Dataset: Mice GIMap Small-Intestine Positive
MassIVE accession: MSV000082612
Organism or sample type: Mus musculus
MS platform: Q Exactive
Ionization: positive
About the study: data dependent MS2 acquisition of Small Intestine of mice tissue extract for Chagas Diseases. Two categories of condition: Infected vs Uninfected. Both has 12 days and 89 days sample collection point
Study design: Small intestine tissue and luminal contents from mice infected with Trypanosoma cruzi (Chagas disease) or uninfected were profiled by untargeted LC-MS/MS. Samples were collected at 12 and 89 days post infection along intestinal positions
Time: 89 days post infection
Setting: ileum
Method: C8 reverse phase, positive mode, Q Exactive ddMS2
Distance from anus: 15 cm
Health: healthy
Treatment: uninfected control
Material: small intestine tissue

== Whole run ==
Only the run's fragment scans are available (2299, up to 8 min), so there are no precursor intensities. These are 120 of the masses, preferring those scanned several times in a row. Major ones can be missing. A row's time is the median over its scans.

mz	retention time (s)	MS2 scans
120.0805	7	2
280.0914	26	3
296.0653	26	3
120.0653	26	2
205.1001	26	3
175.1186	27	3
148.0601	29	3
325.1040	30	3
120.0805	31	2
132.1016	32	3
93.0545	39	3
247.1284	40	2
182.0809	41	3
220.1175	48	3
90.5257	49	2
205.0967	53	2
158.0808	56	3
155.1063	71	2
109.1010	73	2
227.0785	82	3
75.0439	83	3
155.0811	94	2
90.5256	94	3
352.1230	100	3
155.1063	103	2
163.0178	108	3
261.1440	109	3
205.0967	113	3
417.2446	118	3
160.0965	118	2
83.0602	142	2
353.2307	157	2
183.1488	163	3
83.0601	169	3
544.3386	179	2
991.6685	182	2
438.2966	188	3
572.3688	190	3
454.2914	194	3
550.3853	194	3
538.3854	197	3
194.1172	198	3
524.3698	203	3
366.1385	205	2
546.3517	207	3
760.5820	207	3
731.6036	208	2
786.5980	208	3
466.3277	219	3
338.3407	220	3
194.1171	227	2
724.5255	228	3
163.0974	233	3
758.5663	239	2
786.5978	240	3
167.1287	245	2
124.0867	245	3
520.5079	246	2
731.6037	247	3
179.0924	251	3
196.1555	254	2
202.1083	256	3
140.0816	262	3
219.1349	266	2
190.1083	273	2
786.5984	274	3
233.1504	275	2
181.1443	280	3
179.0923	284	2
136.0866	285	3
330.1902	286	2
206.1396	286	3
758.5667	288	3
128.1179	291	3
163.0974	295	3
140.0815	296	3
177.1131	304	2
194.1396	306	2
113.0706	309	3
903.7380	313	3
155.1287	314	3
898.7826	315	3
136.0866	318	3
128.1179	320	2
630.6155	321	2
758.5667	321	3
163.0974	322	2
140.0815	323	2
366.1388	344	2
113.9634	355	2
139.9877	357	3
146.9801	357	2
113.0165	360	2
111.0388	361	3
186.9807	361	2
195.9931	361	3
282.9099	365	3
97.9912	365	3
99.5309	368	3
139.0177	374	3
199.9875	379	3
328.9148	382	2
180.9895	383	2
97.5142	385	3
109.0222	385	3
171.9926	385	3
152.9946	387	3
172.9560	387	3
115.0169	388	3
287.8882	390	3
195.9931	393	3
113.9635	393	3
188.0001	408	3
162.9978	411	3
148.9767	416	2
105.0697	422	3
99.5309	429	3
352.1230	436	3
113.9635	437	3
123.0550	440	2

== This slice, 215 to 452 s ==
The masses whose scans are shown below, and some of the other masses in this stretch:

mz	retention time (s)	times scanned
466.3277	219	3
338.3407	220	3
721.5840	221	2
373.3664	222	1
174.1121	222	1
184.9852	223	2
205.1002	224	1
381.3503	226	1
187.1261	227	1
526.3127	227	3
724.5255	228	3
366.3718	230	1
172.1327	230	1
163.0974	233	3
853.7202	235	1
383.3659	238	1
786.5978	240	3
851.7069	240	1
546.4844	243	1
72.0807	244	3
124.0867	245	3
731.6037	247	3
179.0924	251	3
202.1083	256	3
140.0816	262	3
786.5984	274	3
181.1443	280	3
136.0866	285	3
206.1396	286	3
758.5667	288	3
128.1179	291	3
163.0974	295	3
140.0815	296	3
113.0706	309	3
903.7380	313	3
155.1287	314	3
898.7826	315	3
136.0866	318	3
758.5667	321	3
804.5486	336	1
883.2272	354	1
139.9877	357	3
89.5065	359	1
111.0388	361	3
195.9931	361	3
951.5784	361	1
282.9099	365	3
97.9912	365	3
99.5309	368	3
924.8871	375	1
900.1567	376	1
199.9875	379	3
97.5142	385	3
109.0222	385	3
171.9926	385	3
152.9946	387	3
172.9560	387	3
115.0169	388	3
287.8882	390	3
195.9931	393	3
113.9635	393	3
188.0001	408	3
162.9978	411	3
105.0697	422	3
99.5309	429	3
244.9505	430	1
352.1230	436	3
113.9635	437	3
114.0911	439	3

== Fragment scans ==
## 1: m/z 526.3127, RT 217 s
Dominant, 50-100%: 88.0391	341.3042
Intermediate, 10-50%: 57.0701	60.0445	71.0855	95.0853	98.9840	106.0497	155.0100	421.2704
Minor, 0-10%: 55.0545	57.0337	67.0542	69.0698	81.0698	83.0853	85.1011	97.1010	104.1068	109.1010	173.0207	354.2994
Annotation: A weak lead: LPS 18:0, C24H48NO9P, [M+H]+.
Assigned peaks:
  421.2704 = C21H42O6P+
  354.2994 = C21H40NO3+
  341.3042 = C21H41O3+
  173.0207 = C3H10O6P+
  155.0100 = C3H8O5P+
  109.1010 = C8H13+
  106.0497 = C3H8NO3+
  104.1068 = C5H14NO+
  98.9840 = H4O4P+
  97.1010 = C7H13+
  95.0853 = C7H11+
  88.0391 = C3H6NO2+
  85.1011 = C6H13+
  83.0853 = C6H11+
  81.0698 = C6H9+
  71.0855 = C5H11+
  69.0698 = C5H9+
  67.0542 = C5H7+
  60.0445 = C2H6NO+
  57.0701 = C4H9+
  57.0337 = C3H5O+
  55.0545 = C4H7+

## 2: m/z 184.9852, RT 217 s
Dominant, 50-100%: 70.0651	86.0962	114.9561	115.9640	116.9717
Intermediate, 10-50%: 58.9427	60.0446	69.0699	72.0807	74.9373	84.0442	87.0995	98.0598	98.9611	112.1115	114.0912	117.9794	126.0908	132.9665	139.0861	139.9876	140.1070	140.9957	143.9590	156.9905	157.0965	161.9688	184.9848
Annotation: Likely inorganic or metal-containing ion.

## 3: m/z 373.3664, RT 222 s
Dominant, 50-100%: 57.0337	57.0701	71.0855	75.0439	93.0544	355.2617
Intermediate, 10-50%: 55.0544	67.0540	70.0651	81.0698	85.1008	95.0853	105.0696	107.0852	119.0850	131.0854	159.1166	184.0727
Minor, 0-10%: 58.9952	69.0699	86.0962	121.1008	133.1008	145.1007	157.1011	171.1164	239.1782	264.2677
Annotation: Low-mass fragments fit 159.1166 C12H15+, 131.0854 C10H11+, 119.0850 C9H11+, 107.0852 C8H11+, 105.0696 C8H9+, 95.0853 C7H11+, 93.0544 C3H9O3+, 85.1008 C6H13+, 81.0698 C6H9+, 75.0439 C3H7O2+, 71.0855 C5H11+, 70.0651 C4H8N+, 69.0699 C5H9+, 67.0540 C5H7+, 57.0701 C4H9+, 57.0337 C3H5O+, 55.0544 C4H7+.

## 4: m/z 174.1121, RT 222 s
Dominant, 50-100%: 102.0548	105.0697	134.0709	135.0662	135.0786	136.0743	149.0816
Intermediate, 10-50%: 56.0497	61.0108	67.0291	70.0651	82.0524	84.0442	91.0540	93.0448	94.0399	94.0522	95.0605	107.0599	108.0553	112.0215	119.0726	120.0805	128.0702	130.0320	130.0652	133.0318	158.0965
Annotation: Composition C8H16NO3+; not identified further. A better scan would help confirm this. Some main peaks are unassigned, so the spectrum may be mixed.

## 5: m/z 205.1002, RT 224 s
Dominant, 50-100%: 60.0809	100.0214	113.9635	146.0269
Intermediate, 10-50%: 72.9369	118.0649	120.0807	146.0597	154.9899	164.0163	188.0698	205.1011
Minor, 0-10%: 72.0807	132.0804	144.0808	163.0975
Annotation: Losses from the precursor: C3H9N to 146.0269. Ranked ion formulas (unconfirmed): C8H17N2O2S+, score 0.69. Top candidate: [M+H]+ of C8H16N2O2S. If C8H17N2O2S+: assigned product ions: 146.0269 C5H8NO2S+, 120.0807 C8H10N+, 118.0649 C8H8N+, 100.0214 C4H6NS+, 72.0807 C4H10N+, 60.0809 C3H10N+.

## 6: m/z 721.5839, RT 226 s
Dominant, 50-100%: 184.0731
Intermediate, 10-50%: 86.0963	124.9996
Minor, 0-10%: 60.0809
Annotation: Ranked ion formulas (unconfirmed): C39H82N2O7P+, score 0.85. Top candidate: [M+H]+ of C39H81N2O7P. If C39H82N2O7P+: assigned product ions: 184.0731 C5H15NO4P+, 124.9996 C2H6O4P+, 86.0963 C5H12N+, 60.0809 C3H10N+.

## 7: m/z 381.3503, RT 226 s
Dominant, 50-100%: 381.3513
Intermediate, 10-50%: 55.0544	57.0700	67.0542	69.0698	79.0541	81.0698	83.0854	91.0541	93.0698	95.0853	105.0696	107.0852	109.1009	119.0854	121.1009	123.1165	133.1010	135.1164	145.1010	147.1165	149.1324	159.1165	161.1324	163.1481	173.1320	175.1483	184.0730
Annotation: Low-mass fragments fit 173.1320 C13H17+, 163.1481 C12H19+, 161.1324 C12H17+, 159.1165 C12H15+, 149.1324 C11H17+, 147.1165 C11H15+, 145.1010 C11H13+, 135.1164 C10H15+, 133.1010 C10H13+, 123.1165 C9H15+, 121.1009 C9H13+, 119.0854 C9H11+, 109.1009 C8H13+, 107.0852 C8H11+, 105.0696 C8H9+, 95.0853 C7H11+, 93.0698 C7H9+, 91.0541 C7H7+, 83.0854 C6H11+, 81.0698 C6H9+, 79.0541 C6H7+, 69.0698 C5H9+, 67.0542 C5H7+, 57.0700 C4H9+, 55.0544 C4H7+.

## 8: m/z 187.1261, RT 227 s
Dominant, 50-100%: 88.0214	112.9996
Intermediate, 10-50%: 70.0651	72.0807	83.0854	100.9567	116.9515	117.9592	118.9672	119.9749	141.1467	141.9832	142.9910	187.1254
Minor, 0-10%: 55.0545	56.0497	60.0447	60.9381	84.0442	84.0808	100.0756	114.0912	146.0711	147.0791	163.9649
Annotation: [M+H]+ of C9H18N2S; best candidate, uncertain: 3-cyclohexyl-1,1-dimethylthiourea, CN(C)C(=S)NC1CCCCC1.

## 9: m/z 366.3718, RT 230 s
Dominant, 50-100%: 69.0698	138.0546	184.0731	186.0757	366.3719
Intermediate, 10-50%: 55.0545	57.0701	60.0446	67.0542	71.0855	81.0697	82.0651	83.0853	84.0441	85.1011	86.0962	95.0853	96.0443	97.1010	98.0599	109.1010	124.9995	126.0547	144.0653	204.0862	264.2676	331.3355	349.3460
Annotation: Losses from the precursor: NH3 to 349.3460, H2O + NH3 to 331.3355. Low-mass fragments fit 144.0653 C6H10NO3+, 138.0546 C7H8NO2+, 126.0547 C6H8NO2+, 109.1010 C8H13+, 98.0599 C5H8NO+, 97.1010 C7H13+, 96.0443 C5H6NO+, 95.0853 C7H11+, 86.0962 C5H12N+, 85.1011 C6H13+, 84.0441 C4H6NO+, 83.0853 C6H11+, 82.0651 C5H8N+, 81.0697 C6H9+, 71.0855 C5H11+, 69.0698 C5H9+, 67.0542 C5H7+, 60.0446 C2H6NO+, 57.0701 C4H9+, 55.0545 C4H7+.

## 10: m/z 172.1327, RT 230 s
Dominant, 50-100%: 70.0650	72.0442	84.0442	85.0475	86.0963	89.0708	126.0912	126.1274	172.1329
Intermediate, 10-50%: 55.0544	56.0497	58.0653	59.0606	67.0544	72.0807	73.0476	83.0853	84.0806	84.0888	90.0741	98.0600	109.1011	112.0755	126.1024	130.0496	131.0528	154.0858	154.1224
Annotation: Likely formula C9H17NO2 ([M+H]+, ion C9H18NO2+).
Assigned peaks:
  172.1329 = precursor
  154.1224 = C9H16NO+ (loss of H2O)
  126.1274 = C8H16N+ (loss of CH2O2)
  126.0912 = C7H12NO+ (loss of C2H6O)
  112.0755 = C6H10NO+ (loss of C3H8O)
  109.1011 = C8H13+ (loss of CH5NO2)
  98.0600 = C5H8NO+ (loss of C4H10O)
  86.0963 = C5H12N+ (loss of C4H6O2)
  84.0806 = C5H10N+ (loss of C4H8O2)
  84.0442 = C4H6NO+ (loss of C5H12O)
  83.0853 = C6H11+ (loss of C3H7NO2)
  72.0807 = C4H10N+
  72.0442 = C3H6NO+
  70.0650 = C4H8N+
  67.0544 = C5H7+
  58.0653 = C3H8N+
  56.0497 = C3H6N+
  55.0544 = C4H7+

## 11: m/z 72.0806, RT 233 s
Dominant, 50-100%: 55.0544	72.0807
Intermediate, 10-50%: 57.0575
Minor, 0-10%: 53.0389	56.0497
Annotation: Composition C4H10N+; not identified further.
Assigned peaks:
  72.0807 = precursor
  56.0497 = C3H6N+ (loss of CH4)
  55.0544 = C4H7+ (loss of NH3)

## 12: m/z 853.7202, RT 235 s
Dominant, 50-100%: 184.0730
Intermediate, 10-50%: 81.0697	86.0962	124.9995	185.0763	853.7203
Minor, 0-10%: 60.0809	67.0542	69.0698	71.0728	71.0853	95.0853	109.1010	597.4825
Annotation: Low-mass fragments fit 95.0853 C7H11+, 86.0962 C5H12N+, 81.0697 C6H9+, 69.0698 C5H9+, 67.0542 C5H7+, 60.0809 C3H10N+.

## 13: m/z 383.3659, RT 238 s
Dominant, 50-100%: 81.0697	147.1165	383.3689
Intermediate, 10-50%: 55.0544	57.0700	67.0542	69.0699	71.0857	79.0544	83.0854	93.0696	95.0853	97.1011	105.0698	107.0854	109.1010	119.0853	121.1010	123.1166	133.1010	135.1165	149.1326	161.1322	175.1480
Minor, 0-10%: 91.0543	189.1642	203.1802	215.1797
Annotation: Ranked ion formulas (unconfirmed): C28H47+, score 0.89. If C28H47+: fragment formulas: 215.1797 C16H23+, 189.1642 C14H21+, 175.1480 C13H19+, 161.1322 C12H17+, 149.1326 C11H17+, 147.1165 C11H15+, 135.1165 C10H15+, 133.1010 C10H13+, 123.1166 C9H15+, 121.1010 C9H13+, 119.0853 C9H11+, 109.1010 C8H13+, 107.0854 C8H11+, 105.0698 C8H9+, 97.1011 C7H13+, 95.0853 C7H11+, 93.0696 C7H9+, 91.0543 C7H7+, 83.0854 C6H11+, 81.0697 C6H9+, 79.0544 C6H7+, 71.0857 C5H11+, 69.0699 C5H9+, 67.0542 C5H7+, 57.0700 C4H9+, 55.0544 C4H7+.

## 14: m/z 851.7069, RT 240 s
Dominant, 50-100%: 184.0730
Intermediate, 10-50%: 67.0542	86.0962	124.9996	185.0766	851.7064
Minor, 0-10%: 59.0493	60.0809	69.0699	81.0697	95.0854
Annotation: Low-mass fragments fit 95.0854 C7H11+, 86.0962 C5H12N+, 81.0697 C6H9+, 67.0542 C5H7+, 60.0809 C3H10N+, 59.0493 C3H7O+.

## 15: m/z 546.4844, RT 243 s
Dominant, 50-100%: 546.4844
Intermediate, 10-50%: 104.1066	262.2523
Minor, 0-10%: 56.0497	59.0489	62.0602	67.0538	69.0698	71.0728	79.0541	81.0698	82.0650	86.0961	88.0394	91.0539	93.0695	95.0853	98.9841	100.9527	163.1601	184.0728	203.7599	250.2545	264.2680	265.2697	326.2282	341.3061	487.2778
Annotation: Likely the lipid Cer 33:1;O2 (C33H65NO3, [M+Na]+). This ion alone may not settle the call.
Assigned peaks:
  546.4844 = precursor
  264.2680 = C18H34N+
  262.2523 = C18H32N+
  104.1066 = C5H14NO+
  95.0853 = C7H11+
  93.0695 = C7H9+
  91.0539 = C7H7+
  88.0394 = C3H6NO2+
  86.0961 = C5H12N+
  82.0650 = C5H8N+
  81.0698 = C6H9+
  79.0541 = C6H7+
  69.0698 = C5H9+
  67.0538 = C5H7+
  62.0602 = C2H8NO+
  59.0489 = C3H7O+
  56.0497 = C3H6N+

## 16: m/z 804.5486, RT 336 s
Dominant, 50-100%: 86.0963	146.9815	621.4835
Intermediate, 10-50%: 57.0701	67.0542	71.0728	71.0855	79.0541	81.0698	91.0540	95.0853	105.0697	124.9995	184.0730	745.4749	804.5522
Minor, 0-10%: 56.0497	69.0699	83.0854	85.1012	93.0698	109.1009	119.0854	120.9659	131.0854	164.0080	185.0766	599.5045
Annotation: Likely formula C44H80NO8P ([M+Na]+, ion C44H80NNaO8P+). Class: Glycerophospholipids.
Assigned peaks:
  804.5522 = precursor
  745.4749 = C41H71NaO8P+ (loss of C3H9N)
  164.0080 = C2H8NNaO4P+
  146.9815 = C2H5NaO4P+
  131.0854 = C10H11+
  119.0854 = C9H11+
  109.1009 = C8H13+
  105.0697 = C8H9+
  95.0853 = C7H11+
  93.0698 = C7H9+
  91.0540 = C7H7+
  86.0963 = C5H12N+
  85.1012 = C6H13+
  83.0854 = C6H11+
  81.0698 = C6H9+
  79.0541 = C6H7+
  71.0855 = C5H11+
  69.0699 = C5H9+
  67.0542 = C5H7+
  57.0701 = C4H9+
  56.0497 = C3H6N+

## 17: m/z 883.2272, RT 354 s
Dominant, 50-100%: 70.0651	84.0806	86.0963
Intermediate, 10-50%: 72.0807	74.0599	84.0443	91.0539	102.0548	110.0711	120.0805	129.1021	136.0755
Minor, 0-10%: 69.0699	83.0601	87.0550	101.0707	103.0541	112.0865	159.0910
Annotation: Low-mass fragments fit 159.0910 C10H11N2+, 136.0755 C8H10NO+, 129.1021 C6H13N2O+, 120.0805 C8H10N+, 110.0711 C5H8N3+, 103.0541 C8H7+, 102.0548 C4H8NO2+, 101.0707 C4H9N2O+, 91.0539 C7H7+, 87.0550 C3H7N2O+, 86.0963 C5H12N+, 84.0806 C5H10N+, 84.0443 C4H6NO+, 83.0601 C4H7N2+, 74.0599 C3H8NO+, 72.0807 C4H10N+, 70.0651 C4H8N+, 69.0699 C5H9+.

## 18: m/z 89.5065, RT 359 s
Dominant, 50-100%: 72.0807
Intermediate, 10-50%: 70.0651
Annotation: No confident match or formula.

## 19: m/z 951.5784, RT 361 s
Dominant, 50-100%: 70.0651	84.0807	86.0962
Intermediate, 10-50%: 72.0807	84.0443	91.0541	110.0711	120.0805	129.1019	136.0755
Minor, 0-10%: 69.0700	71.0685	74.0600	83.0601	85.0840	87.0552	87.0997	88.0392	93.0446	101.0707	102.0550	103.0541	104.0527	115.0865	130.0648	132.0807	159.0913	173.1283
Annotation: Low-mass fragments fit 159.0913 C10H11N2+, 136.0755 C8H10NO+, 130.0648 C9H8N+, 129.1019 C6H13N2O+, 120.0805 C8H10N+, 115.0865 C5H11N2O+, 110.0711 C5H8N3+, 103.0541 C8H7+, 102.0550 C4H8NO2+, 101.0707 C4H9N2O+, 93.0446 C5H5N2+, 91.0541 C7H7+, 88.0392 C3H6NO2+, 86.0962 C5H12N+, 84.0807 C5H10N+, 84.0443 C4H6NO+, 83.0601 C4H7N2+, 74.0600 C3H8NO+, 72.0807 C4H10N+, 70.0651 C4H8N+, 69.0700 C5H9+.

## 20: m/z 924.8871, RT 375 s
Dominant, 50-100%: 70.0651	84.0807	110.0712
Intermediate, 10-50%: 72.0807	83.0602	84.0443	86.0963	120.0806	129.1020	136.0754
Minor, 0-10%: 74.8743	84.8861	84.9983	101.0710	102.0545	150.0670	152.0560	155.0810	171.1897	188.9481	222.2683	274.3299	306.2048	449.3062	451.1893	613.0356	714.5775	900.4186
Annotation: Low-mass fragments fit 155.0810 C7H11N2O2+, 136.0754 C8H10NO+, 129.1020 C6H13N2O+, 120.0806 C8H10N+, 110.0712 C5H8N3+, 102.0545 C4H8NO2+, 101.0710 C4H9N2O+, 86.0963 C5H12N+, 84.0807 C5H10N+, 84.0443 C4H6NO+, 83.0602 C4H7N2+, 72.0807 C4H10N+, 70.0651 C4H8N+.

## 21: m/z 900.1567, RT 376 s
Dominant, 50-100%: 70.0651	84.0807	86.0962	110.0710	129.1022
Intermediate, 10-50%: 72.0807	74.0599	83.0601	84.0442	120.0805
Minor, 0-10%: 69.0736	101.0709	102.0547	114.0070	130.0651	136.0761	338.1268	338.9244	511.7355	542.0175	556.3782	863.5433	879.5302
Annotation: Low-mass fragments fit 136.0761 C8H10NO+, 130.0651 C9H8N+, 129.1022 C6H13N2O+, 120.0805 C8H10N+, 110.0710 C5H8N3+, 102.0547 C4H8NO2+, 101.0709 C4H9N2O+, 86.0962 C5H12N+, 84.0807 C5H10N+, 84.0442 C4H6NO+, 83.0601 C4H7N2+, 74.0599 C3H8NO+, 72.0807 C4H10N+, 70.0651 C4H8N+.

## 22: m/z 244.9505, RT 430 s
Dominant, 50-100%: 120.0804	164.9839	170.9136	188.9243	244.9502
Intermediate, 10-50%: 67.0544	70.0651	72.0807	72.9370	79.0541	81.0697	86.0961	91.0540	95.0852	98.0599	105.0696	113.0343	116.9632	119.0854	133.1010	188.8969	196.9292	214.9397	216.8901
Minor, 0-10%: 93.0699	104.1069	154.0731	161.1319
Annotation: Reads as iron adduct ion (FeC4H10O6Cl+).

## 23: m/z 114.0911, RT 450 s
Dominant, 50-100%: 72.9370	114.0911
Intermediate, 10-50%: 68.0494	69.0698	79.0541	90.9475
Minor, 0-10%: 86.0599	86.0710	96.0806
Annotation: Likely formula C6H11NO ([M+H]+, ion C6H12NO+).

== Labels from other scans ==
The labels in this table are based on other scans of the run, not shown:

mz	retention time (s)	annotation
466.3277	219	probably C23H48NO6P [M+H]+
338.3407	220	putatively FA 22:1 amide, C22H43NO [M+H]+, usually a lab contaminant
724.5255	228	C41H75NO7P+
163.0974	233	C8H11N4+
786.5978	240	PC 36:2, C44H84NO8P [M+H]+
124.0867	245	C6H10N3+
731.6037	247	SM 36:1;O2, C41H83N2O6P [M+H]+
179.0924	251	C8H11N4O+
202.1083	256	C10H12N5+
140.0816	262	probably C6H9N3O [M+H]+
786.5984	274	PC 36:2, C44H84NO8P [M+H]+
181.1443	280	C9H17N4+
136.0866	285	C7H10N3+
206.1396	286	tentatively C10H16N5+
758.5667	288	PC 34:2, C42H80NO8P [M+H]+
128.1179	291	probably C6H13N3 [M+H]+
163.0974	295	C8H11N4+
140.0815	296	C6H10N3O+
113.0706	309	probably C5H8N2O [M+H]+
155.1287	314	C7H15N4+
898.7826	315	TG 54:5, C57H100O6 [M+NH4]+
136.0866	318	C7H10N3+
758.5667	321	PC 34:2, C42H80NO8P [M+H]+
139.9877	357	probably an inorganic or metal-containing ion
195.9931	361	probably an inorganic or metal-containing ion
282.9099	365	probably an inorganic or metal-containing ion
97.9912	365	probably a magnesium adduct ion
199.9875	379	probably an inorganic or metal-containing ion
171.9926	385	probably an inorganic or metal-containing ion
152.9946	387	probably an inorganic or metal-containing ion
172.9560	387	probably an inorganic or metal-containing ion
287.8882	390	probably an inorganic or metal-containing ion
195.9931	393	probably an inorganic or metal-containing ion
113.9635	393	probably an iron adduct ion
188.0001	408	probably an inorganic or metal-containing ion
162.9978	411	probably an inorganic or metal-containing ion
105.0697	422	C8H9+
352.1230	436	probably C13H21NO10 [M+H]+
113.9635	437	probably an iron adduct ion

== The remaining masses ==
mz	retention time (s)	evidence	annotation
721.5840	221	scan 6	unknown
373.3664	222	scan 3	unknown
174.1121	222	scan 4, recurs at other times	probably C8H16NO3+ (the spectrum may be mixed) (perhaps background, or a peak's tail)
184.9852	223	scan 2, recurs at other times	probably an inorganic or metal-containing ion (perhaps background, or a peak's tail)
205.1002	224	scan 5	unknown
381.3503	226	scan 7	unknown
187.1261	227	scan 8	tentatively 3-cyclohexyl-1,1-dimethylthiourea, C9H18N2S [M+H]+
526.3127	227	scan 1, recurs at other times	tentatively LPS 18:0, C24H48NO9P [M+H]+ (perhaps background, or a peak's tail)
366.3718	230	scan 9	unknown
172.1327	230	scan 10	probably C9H17NO2 [M+H]+
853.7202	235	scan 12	unknown
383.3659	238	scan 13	unknown
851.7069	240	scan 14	unknown
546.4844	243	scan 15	likely Cer 33:1;O2, C33H65NO3 [M+Na]+
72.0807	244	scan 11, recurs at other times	C4H10N+ (perhaps background, or a peak's tail)
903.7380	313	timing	probably [M+Na]+ of the molecule that gives 898.7826 (TG 54:5)
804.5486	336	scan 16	probably C44H80NO8P [M+Na]+
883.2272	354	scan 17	unknown
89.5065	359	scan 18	unknown
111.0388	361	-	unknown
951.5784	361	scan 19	unknown
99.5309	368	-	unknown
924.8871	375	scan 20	unknown
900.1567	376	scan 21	unknown
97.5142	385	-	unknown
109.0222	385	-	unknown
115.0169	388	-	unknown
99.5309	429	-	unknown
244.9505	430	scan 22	probably an iron adduct ion
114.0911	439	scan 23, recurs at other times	probably C6H11NO [M+H]+ (perhaps background, or a peak's tail)

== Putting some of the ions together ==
- At 315 s, 2 masses probably come from one molecule, TG 54:5 (C57H100O6): 898.7826 [M+NH4]+ and 903.7380 [M+Na]+.